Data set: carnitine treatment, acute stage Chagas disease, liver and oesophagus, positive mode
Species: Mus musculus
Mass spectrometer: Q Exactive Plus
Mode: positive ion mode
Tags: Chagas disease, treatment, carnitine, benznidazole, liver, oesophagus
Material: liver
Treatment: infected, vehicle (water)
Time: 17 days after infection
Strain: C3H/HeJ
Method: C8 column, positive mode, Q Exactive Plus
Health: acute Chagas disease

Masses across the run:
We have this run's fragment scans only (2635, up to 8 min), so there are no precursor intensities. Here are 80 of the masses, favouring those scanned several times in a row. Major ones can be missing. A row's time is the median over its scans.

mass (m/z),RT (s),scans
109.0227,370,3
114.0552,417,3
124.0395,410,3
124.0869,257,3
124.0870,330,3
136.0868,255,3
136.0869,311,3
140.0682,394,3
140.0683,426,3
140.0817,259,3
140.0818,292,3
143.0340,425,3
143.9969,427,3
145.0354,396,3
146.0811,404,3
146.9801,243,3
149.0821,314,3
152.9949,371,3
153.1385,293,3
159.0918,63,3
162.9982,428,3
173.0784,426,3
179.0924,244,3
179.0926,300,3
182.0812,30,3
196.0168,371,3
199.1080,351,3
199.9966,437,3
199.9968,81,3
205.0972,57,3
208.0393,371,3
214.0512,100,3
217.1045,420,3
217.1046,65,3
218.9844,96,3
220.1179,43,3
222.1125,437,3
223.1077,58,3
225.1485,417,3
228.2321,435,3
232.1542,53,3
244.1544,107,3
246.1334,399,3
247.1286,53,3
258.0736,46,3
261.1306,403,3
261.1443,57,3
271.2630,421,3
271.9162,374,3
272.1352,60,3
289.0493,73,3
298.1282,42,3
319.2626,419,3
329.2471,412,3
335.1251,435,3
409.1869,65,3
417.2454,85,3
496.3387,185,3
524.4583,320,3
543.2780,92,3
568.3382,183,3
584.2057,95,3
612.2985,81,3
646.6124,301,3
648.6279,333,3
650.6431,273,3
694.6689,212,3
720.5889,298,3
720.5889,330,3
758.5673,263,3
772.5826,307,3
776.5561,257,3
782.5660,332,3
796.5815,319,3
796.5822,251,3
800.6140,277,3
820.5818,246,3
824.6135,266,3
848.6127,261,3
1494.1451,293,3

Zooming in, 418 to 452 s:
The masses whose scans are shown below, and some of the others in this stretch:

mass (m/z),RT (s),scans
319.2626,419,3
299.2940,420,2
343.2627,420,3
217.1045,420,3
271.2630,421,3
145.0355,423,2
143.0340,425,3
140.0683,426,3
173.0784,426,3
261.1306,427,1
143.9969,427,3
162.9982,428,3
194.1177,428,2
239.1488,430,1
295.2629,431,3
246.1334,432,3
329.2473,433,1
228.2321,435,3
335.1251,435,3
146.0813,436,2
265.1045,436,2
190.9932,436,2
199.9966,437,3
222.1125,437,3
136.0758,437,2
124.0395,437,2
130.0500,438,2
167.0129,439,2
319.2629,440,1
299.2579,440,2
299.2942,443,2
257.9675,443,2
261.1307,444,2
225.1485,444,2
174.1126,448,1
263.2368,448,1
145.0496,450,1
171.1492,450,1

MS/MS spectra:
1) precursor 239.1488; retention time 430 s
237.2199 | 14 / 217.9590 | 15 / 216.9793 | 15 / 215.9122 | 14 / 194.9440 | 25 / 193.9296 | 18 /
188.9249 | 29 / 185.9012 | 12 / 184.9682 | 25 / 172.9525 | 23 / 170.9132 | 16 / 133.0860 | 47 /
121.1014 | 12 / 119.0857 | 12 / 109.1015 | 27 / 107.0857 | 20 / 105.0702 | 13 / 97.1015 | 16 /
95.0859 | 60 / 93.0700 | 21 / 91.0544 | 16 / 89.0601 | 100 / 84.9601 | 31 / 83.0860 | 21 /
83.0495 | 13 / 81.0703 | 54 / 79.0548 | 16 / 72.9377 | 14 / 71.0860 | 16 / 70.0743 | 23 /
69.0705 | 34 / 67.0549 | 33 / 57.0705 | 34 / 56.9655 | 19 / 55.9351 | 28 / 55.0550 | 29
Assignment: Tentative composition C10H23O6+. Confidence 0.53.
Peak formulas, by exact mass: 133.0860: C6H13O3+; 121.1014: C9H13+; 119.0857: C9H11+; 109.1015: C8H13+; 107.0857: C8H11+; 105.0702: C8H9+; 97.1015: C7H13+; 95.0859: C7H11+; 93.0700: C7H9+; 91.0544: C7H7+; 89.0601: C4H9O2+; 83.0860: C6H11+; 83.0495: C5H7O+; 81.0703: C6H9+; 79.0548: C6H7+; 71.0860: C5H11+; 69.0705: C5H9+; 67.0549: C5H7+; 57.0705: C4H9+; 55.0550: C4H7+
Structure candidates for C10H22O6 [M+H]+, most likely first: 5-(2-hydroxyethyl)octane-1,1,1,7,8-pentol, OCCC(CCCC(O)(O)O)CC(O)CO (5%); decane-1,2,3,8,9,10-hexol, OCC(O)C(O)CCCCC(O)C(O)CO (4%); 4-methylnonane-1,2,3,7,8,9-hexol, CC(CCC(O)C(O)CO)C(O)C(O)CO (4%); other (87%)

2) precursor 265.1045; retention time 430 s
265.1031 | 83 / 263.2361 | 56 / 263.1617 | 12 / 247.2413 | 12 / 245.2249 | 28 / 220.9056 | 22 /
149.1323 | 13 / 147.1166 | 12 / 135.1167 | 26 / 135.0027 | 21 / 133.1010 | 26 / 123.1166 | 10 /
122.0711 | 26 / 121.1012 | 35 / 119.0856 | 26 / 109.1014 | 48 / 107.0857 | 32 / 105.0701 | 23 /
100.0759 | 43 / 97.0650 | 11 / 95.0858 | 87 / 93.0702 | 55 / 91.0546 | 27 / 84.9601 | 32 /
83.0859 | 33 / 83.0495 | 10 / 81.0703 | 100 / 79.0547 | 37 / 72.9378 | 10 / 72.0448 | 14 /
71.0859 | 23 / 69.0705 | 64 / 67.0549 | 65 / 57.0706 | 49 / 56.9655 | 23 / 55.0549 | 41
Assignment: Small ions: 135.1167 C10H15+, 133.1010 C10H13+, 123.1166 C9H15+, 122.0711 C6H8N3+, 121.1012 C9H13+, 119.0856 C9H11+, 109.1014 C8H13+, 107.0857 C8H11+, 105.0701 C8H9+, 95.0858 C7H11+, 93.0702 C7H9+, 91.0546 C7H7+, 83.0859 C6H11+, 83.0495 C5H7O+, 81.0703 C6H9+, 79.0547 C6H7+, 72.0448 C3H6NO+, 71.0859 C5H11+, 69.0705 C5H9+, 67.0549 C5H7+, 57.0706 C4H9+, 55.0549 C4H7+. Tentative formulas, best first: C10H13N6O3+, score 0.11. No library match.

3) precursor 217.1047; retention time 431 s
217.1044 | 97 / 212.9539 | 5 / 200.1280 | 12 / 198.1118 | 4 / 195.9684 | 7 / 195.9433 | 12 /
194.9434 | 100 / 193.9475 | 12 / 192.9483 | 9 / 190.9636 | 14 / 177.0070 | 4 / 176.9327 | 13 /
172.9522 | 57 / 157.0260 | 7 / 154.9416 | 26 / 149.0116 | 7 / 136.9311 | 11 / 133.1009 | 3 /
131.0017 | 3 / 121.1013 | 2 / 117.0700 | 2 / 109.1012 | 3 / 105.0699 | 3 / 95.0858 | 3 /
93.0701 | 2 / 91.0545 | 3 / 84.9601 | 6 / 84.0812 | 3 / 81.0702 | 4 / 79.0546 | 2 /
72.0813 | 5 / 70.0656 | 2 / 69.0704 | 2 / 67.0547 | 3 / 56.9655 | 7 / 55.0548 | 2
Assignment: Tentative composition C8H18NaO5+. The call may need more than this one scan. Some main peaks are unassigned, so the spectrum may be mixed.

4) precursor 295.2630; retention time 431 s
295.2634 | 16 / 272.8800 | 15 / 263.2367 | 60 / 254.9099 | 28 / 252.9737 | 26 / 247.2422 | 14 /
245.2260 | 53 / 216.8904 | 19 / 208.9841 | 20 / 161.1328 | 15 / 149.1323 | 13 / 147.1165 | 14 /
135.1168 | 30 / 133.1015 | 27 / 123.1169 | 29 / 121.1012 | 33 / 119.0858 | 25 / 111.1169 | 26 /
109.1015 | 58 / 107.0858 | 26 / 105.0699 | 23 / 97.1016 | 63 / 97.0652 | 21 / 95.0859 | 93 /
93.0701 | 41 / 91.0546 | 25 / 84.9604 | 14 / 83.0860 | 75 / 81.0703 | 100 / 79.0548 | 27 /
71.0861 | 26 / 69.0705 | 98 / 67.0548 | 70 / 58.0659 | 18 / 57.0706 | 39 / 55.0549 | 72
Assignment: A weak lead: FA 18:1;O methyl ester, C19H36O3, [M+H-H2O]+. Confidence 0.65.
Peak formulas, by exact mass: 295.2634: C19H35O2+ (precursor); 263.2367: C18H31O+ (loss of CH4O); 247.2422: C18H31+ (loss of CH4O2); 245.2260: C18H29+; 161.1328: C12H17+; 149.1323: C11H17+; 147.1165: C11H15+; 135.1168: C10H15+; 133.1015: C10H13+; 123.1169: C9H15+; 121.1012: C9H13+; 119.0858: C9H11+; 111.1169: C8H15+; 109.1015: C8H13+; 107.0858: C8H11+; 105.0699: C8H9+; 97.1016: C7H13+; 97.0652: C6H9O+; 95.0859: C7H11+; 93.0701: C7H9+; 91.0546: C7H7+; 83.0860: C6H11+; 81.0703: C6H9+; 79.0548: C6H7+; 71.0861: C5H11+; 69.0705: C5H9+; 67.0548: C5H7+; 57.0706: C4H9+; 55.0549: C4H7+

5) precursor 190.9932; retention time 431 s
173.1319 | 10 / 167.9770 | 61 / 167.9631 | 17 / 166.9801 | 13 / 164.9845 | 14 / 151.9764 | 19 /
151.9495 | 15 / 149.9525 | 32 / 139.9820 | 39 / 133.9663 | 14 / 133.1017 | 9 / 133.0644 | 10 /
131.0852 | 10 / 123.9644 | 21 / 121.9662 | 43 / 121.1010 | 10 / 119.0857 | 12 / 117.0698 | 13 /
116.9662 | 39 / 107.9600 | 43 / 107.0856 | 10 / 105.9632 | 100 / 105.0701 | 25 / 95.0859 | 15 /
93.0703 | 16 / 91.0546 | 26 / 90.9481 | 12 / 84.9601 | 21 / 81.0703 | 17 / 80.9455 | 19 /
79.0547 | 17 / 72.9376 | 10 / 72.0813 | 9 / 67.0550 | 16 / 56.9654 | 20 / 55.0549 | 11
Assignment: Reads as inorganic or metal-containing ion. Confidence 0.80.

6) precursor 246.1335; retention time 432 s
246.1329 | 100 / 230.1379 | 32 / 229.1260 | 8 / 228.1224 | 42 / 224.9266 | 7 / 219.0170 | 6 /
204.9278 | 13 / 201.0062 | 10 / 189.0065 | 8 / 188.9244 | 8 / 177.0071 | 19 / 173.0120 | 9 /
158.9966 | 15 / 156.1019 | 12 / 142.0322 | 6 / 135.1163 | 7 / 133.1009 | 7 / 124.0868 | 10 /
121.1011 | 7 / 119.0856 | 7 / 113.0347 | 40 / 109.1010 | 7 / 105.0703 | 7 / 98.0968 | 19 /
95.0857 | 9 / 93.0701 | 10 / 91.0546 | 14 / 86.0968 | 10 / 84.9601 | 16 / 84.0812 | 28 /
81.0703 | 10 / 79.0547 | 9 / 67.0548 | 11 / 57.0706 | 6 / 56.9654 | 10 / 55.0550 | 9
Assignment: Tentative composition C11H20NO5+. Another ion of the same compound would help confirm this. Confidence 0.82.
Peak formulas, by exact mass: 246.1329: C11H20NO5+ (precursor); 228.1224: C11H18NO4+ (loss of H2O); 156.1019: C8H14NO2+ (loss of C3H6O3); 135.1163: C10H15+; 133.1009: C10H13+; 121.1011: C9H13+; 119.0856: C9H11+; 109.1010: C8H13+; 105.0703: C8H9+; 98.0968: C6H12N+; 95.0857: C7H11+; 93.0701: C7H9+; 91.0546: C7H7+; 86.0968: C5H12N+; 84.0812: C5H10N+; 81.0703: C6H9+; 79.0547: C6H7+; 67.0548: C5H7+; 57.0706: C4H9+; 55.0550: C4H7+

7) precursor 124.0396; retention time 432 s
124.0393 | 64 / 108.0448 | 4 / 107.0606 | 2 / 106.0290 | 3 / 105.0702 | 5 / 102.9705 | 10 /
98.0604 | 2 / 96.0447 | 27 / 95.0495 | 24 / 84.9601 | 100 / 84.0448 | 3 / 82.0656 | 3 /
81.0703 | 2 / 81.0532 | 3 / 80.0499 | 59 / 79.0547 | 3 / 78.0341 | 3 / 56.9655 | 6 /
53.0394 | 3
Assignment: The ion is C6H6NO2+.

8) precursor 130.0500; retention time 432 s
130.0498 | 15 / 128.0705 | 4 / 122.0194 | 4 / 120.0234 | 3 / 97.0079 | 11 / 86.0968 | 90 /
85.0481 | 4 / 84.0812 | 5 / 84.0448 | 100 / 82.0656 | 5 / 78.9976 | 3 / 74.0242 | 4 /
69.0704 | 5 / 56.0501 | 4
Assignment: Likely Pyroglutamic acid, O=C1CCC(C(=O)O)N1 or a close isomer (C5H7NO3, [M+H]+).

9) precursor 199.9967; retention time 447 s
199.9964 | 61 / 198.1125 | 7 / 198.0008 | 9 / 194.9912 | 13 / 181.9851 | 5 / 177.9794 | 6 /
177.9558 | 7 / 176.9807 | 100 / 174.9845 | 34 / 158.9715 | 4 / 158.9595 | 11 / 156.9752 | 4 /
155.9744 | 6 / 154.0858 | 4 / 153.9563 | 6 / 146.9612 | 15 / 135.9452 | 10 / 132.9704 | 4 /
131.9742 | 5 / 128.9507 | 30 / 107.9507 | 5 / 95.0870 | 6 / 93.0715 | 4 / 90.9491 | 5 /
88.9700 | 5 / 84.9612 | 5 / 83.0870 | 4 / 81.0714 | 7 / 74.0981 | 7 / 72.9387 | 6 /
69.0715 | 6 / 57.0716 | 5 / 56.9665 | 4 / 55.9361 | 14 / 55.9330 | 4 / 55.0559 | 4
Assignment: Reads as inorganic or metal-containing ion. Confidence 0.80.

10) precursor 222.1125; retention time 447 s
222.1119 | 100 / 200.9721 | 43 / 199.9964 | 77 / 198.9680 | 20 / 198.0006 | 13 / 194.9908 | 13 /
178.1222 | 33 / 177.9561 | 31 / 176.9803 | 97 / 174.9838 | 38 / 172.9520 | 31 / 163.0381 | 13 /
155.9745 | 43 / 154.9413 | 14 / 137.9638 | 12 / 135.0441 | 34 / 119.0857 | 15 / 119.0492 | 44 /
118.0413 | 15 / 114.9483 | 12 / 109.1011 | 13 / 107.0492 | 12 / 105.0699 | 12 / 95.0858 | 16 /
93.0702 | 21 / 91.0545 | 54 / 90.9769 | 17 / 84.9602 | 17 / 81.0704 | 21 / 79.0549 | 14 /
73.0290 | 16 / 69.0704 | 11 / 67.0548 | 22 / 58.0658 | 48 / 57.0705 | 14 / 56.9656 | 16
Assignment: Tentative composition C12H16NO3+. The call may need more than this one scan.

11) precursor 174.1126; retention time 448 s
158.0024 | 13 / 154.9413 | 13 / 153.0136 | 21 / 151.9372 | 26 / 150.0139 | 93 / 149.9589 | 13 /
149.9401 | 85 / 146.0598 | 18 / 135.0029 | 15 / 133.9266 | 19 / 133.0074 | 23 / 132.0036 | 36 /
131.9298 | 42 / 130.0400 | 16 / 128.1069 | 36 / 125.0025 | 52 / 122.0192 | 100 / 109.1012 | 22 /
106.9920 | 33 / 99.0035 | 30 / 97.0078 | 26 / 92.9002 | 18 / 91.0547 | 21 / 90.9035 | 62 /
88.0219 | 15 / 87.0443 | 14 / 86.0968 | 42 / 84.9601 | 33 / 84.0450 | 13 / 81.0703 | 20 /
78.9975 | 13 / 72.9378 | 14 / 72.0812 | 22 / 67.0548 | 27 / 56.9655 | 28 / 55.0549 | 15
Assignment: Tentative composition C8H16NO3+. The call may need more than this one scan. Some main peaks are unassigned, so the spectrum may be mixed.

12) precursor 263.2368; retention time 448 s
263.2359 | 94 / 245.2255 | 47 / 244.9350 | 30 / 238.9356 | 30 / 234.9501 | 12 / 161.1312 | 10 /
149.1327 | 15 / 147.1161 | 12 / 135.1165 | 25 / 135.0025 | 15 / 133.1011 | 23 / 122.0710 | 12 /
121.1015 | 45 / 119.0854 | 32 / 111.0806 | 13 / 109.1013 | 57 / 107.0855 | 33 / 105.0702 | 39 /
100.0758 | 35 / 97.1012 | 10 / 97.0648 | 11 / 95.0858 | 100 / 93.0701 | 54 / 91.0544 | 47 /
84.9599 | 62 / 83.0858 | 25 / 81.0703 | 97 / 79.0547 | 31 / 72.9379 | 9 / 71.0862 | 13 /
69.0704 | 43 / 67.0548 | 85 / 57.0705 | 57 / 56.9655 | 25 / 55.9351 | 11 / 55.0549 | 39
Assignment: The ion is C18H31O+. Confidence 1.00. Likely class: Fatty Acyls.
Peak formulas, by exact mass: 263.2359: C18H31O+ (precursor); 245.2255: C18H29+ (loss of H2O); 149.1327: C11H17+; 147.1161: C11H15+; 135.1165: C10H15+; 133.1011: C10H13+; 121.1015: C9H13+; 119.0854: C9H11+; 111.0806: C7H11O+; 109.1013: C8H13+; 107.0855: C8H11+; 105.0702: C8H9+; 97.1012: C7H13+; 97.0648: C6H9O+; 95.0858: C7H11+; 93.0701: C7H9+; 91.0544: C7H7+; 83.0858: C6H11+; 81.0703: C6H9+; 79.0547: C6H7+; 71.0862: C5H11+; 69.0704: C5H9+; 67.0548: C5H7+; 57.0705: C4H9+; 55.0549: C4H7+

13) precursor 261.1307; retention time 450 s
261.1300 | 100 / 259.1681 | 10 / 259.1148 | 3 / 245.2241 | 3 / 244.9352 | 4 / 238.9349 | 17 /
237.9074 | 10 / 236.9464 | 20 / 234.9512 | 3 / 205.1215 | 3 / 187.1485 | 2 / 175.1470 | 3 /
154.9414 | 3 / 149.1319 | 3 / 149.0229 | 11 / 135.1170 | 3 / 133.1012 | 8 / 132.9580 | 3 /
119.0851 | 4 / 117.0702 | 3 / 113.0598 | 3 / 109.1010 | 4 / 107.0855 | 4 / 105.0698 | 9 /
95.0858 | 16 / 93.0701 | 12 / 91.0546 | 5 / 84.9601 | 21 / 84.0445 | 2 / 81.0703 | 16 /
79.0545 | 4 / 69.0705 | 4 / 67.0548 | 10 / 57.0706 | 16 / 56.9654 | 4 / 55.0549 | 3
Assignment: Tentative composition C10H22NaO6+. Another ion of the same compound would help confirm this.

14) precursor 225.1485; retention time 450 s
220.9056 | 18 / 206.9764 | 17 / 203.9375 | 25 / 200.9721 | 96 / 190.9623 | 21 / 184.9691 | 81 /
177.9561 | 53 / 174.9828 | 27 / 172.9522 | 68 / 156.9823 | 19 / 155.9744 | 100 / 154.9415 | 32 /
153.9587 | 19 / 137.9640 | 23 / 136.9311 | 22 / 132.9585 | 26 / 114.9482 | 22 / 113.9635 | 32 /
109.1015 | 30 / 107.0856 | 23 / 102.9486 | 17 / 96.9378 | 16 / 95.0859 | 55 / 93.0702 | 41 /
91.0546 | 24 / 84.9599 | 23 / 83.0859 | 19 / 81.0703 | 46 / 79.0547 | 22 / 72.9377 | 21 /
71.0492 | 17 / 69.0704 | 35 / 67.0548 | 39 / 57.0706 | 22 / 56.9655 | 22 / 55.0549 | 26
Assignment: Tentative composition C13H21O3+. This scan alone may not settle the call. Some main peaks are unassigned, so the spectrum may be mixed.

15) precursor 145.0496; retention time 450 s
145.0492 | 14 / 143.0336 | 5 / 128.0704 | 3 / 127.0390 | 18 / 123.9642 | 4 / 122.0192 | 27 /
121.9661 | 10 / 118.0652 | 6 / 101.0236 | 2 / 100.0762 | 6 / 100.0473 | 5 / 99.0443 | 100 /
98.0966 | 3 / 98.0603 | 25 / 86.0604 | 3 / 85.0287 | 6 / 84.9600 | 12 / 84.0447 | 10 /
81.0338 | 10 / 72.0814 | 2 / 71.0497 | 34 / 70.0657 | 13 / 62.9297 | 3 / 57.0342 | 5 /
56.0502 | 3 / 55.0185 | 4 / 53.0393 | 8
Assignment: Mass differences fit H2O to 127.0390, CH2O2 to 99.0443, C2H2O3 to 71.0497. Small ions: 85.0287 C4H5O2+, 84.0447 C4H6NO+, 81.0338 C5H5O+, 71.0497 C4H7O+, 53.0393 C4H5+. No confident formula. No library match.

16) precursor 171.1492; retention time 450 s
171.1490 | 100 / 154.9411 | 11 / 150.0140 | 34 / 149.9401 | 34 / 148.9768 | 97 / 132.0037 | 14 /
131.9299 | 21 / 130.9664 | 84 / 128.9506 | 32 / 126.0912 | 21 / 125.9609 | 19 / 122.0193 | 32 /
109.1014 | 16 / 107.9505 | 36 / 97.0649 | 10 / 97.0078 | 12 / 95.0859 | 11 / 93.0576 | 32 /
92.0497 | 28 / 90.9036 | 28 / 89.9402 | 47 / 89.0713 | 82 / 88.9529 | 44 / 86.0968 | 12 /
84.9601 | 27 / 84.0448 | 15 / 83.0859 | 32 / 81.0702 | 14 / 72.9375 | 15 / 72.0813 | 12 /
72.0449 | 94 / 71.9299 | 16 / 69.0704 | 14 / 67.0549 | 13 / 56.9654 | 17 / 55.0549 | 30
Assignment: The ion is C9H19N2O+.

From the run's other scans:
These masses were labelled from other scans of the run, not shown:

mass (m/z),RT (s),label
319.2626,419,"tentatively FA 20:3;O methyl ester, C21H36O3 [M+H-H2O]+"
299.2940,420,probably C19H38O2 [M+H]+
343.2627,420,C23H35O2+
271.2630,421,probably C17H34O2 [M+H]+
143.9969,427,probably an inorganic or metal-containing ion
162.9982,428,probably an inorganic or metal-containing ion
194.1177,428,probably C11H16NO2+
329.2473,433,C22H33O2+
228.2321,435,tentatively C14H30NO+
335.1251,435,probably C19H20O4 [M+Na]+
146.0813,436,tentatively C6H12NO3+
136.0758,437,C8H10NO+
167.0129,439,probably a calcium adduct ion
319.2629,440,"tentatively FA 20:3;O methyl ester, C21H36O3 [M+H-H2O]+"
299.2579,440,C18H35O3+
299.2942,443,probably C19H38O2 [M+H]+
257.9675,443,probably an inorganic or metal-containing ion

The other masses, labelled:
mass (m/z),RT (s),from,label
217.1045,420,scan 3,tentatively C8H18NaO5+ (the spectrum may be mixed)
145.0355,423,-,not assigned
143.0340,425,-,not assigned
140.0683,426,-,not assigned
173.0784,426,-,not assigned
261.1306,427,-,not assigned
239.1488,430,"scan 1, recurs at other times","tentatively C10H23O6+ (perhaps background, or a peak's tail)"
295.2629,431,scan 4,"tentatively FA 18:1;O methyl ester, C19H36O3 [M+H-H2O]+"
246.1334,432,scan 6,tentatively C11H20NO5+
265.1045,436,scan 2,not assigned
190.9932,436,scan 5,probably an inorganic or metal-containing ion
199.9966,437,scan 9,probably an inorganic or metal-containing ion
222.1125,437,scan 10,tentatively C12H16NO3+
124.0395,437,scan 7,probably C6H6NO2+
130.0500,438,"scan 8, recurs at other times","likely Pyroglutamic acid or an isomer, C5H7NO3 [M+H]+ (perhaps background, or a peak's tail)"
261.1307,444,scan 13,tentatively C10H22NaO6+
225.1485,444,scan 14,tentatively C13H21O3+ (the spectrum may be mixed)
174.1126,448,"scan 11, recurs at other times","tentatively C8H16NO3+ (the spectrum may be mixed) (perhaps background, or a peak's tail)"
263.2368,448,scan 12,C18H31O+
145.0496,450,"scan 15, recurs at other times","not assigned (perhaps background, or a peak's tail)"
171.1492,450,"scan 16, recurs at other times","probably C9H19N2O+ (perhaps background, or a peak's tail)"